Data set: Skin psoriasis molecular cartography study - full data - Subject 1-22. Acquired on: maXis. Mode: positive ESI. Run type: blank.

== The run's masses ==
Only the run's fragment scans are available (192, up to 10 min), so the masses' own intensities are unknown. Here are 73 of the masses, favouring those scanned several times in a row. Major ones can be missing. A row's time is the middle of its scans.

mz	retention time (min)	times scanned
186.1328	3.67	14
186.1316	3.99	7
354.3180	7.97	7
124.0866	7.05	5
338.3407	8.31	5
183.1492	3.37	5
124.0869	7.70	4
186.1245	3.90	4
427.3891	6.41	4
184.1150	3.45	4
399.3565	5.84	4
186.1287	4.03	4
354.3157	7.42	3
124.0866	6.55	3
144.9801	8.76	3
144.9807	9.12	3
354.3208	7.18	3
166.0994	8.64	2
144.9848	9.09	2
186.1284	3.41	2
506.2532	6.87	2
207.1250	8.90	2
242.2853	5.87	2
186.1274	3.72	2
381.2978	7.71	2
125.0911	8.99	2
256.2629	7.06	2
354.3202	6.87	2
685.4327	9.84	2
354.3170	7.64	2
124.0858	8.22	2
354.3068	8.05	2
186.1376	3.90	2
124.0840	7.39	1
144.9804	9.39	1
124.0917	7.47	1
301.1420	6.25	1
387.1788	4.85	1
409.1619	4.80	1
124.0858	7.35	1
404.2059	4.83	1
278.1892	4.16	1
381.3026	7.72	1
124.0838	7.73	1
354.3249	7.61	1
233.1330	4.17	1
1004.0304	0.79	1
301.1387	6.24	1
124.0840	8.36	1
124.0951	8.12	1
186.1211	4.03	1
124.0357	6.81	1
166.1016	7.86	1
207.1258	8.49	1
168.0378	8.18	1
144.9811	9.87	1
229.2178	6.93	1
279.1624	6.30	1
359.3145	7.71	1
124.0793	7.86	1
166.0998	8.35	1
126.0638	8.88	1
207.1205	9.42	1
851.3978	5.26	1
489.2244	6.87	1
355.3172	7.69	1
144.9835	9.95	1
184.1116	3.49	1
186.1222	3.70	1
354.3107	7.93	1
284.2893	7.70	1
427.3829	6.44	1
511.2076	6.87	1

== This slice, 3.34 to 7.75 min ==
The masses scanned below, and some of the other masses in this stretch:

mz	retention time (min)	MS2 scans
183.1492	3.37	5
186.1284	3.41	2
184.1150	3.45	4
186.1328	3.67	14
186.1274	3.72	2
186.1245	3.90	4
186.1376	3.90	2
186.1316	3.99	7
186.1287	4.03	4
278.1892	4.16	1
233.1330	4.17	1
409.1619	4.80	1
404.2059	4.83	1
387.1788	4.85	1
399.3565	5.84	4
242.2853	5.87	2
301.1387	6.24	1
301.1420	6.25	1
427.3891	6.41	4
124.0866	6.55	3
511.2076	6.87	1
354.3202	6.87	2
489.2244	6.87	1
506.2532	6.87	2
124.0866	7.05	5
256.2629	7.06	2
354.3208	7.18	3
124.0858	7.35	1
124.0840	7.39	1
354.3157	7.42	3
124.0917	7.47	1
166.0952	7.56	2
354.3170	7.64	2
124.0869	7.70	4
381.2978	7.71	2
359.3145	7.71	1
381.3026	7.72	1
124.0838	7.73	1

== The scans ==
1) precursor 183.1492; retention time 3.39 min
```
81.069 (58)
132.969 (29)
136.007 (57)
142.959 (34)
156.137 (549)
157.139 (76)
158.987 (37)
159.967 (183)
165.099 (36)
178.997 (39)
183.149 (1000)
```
Neutral losses: HCN to 156.137. Ion C10H19N2O+, likely [M+H]+ of C10H18N2O; structure open. This scan alone may not settle the call. Confidence 0.91.

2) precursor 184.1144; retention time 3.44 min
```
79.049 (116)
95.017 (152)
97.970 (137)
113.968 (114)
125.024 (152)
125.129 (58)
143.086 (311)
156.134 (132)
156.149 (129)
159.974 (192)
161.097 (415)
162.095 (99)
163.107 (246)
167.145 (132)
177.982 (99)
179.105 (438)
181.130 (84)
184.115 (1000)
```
Fragments with one fitting formula: 143.086 C11H11+. Formula: undetermined. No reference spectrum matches.

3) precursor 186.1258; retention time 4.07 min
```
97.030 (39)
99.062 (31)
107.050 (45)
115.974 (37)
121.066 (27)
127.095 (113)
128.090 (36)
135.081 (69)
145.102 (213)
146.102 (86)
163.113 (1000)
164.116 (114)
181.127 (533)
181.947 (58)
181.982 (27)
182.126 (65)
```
Formula: undetermined. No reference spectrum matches.

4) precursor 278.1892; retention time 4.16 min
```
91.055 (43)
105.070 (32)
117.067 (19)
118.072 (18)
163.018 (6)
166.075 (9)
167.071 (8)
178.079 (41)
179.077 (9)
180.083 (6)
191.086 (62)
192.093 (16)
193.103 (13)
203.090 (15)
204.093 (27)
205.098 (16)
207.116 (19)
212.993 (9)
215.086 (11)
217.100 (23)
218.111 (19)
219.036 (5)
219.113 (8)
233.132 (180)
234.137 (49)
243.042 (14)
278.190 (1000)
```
Neutral losses: C2H7N to 233.132. Composition C20H24N+; not identified further. This scan alone may not settle the call. Confidence 0.98.

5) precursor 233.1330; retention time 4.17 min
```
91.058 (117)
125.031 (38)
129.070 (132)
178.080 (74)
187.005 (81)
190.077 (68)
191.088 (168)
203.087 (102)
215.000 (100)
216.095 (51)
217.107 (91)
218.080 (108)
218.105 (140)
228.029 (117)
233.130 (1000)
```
Composition C18H17+; not identified further. This scan alone may not settle the call.

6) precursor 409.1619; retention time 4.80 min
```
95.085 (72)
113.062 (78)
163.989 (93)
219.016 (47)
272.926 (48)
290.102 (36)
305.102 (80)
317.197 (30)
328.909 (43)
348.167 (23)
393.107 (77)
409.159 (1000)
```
Ion formula probably C22H26NaO6+. This ion alone may not settle the call.

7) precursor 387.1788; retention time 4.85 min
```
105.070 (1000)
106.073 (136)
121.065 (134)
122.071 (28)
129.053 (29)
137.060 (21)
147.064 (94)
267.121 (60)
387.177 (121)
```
Ion C22H27O6+, likely [M+H]+ of C22H26O6; structure open. Confidence 0.90.
Structure candidates for C22H26O6 [M+H]+, most likely first: Cc1ccc(C2OC3COC(c4ccc(C)cc4)OC3C(C(O)CO)O2)cc1 0.51; Cc1ccc(C2OCC(C3OC(c4ccc(C)cc4)OC3C(O)CO)O2)cc1 0.05; Cc1ccc(C2OCC(C(O)C(O)C3COC(c4ccc(C)cc4)O3)O2)cc1 0.04; other 0.40

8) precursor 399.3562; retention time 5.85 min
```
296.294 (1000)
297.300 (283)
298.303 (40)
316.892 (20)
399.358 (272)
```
Likely pendecamaine, CCCCCCCCCCCCCCCC(=O)NCCC[N+](C)(C)CC(=O)[O-] or a close isomer (C23H46N2O3, [M+H]+). Confidence 0.80.

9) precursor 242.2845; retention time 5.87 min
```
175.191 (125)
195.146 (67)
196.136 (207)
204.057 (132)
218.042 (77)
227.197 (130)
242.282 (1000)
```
Ion formula probably C16H36N+.

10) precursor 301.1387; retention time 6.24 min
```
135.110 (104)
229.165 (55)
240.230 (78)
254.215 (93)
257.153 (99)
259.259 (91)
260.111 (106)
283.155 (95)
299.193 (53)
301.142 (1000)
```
Ion formula probably C16H22NaO4+. This scan alone may not settle the call.

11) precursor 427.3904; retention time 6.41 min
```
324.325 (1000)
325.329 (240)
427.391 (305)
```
Tentatively carboxymethyl-dimethyl-[3-(octadecanoylamino)propyl]azanium, CCCCCCCCCCCCCCCCCC(=O)NCCC[N+](C)(C)CC(=O)[O-] or a related isomer (C25H50N2O3, [M+H]+). Confidence 0.69.

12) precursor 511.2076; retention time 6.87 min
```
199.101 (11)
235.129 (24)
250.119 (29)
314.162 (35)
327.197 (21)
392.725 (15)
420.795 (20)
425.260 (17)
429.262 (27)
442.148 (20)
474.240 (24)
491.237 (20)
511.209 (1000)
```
Composition C30H32NaO6+; not identified further. This ion alone may not settle the call.

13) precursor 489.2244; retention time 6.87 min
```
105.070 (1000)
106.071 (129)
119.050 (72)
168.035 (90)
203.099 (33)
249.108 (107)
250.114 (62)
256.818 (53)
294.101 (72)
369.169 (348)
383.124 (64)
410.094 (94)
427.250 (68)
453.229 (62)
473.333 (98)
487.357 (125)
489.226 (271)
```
Ion formula probably C30H33O6+. This ion alone may not settle the call. Confidence 0.66.

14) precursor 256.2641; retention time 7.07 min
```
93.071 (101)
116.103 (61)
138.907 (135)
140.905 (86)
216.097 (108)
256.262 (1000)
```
Composition C16H34NO+; not identified further. This scan alone may not settle the call.

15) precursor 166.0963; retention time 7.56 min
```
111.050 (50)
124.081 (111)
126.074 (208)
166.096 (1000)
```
Ion formula probably C8H12N3O+. This scan alone may not settle the call.

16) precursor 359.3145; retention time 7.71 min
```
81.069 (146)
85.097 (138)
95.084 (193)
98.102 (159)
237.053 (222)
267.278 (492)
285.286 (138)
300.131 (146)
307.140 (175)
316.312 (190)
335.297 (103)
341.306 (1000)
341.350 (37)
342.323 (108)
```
Neutral losses: H2O to 341.306. Likely the lipid MG 18:0 (C21H42O4, [M+H]+). Some main peaks are unassigned, so the spectrum may be mixed.

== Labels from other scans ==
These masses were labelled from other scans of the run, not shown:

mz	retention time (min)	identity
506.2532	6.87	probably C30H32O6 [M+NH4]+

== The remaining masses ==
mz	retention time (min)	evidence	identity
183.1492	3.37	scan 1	probably C10H18N2O [M+H]+
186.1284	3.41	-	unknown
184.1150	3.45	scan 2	unknown
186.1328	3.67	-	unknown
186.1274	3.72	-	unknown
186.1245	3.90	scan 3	unknown
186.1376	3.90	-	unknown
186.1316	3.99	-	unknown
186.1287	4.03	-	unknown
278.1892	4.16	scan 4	probably C20H24N+
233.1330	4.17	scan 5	probably C18H17+
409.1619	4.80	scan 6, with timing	probably [M+Na]+ of the molecule that gives 387.1788 (C22H26O6)
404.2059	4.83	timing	probably [M+NH4]+ of the molecule that gives 387.1788 (C22H26O6)
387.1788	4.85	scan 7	probably C22H26O6 [M+H]+
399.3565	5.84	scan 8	likely pendecamaine or an isomer, C23H46N2O3 [M+H]+, usually a lab contaminant
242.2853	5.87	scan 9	tentatively C16H36N+
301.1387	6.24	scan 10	tentatively C16H22NaO4+
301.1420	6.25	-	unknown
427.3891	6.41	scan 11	tentatively carboxymethyl-dimethyl-[3-(octadecanoylamino)propyl]azanium or an isomer, C25H50N2O3 [M+H]+, usually a lab contaminant
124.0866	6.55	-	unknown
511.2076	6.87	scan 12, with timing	probably [M+Na]+ of the molecule that gives 506.2532 (C30H32O6)
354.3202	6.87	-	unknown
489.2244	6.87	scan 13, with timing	probably [M+H]+ of the molecule that gives 506.2532 (C30H32O6)
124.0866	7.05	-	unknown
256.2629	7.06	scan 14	probably C16H34NO+
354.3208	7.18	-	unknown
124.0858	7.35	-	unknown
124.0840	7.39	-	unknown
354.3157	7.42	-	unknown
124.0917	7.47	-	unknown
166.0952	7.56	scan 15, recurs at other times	tentatively C8H12N3O+ (perhaps background, or a peak's tail)
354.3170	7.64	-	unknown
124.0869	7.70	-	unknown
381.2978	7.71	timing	probably [M+Na]+ of the molecule that gives 359.3145 (likely MG 18:0)
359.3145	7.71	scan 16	likely MG 18:0, C21H42O4 [M+H]+ (the spectrum may be mixed)
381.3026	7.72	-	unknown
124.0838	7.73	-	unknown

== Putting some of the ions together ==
- At 4.85 min, 3 masses probably come from one molecule, C22H26O6: 387.1788 [M+H]+, 409.1619 [M+Na]+ and 404.2059 [M+NH4]+.
- At 6.87 min, 3 masses probably come from one molecule, C30H32O6: 506.2532 [M+NH4]+, 489.2244 [M+H]+ and 511.2076 [M+Na]+.
- At 7.71 min, 2 masses probably come from one molecule, likely MG 18:0 (C21H42O4): 359.3145 [M+H]+ and 381.2978 [M+Na]+.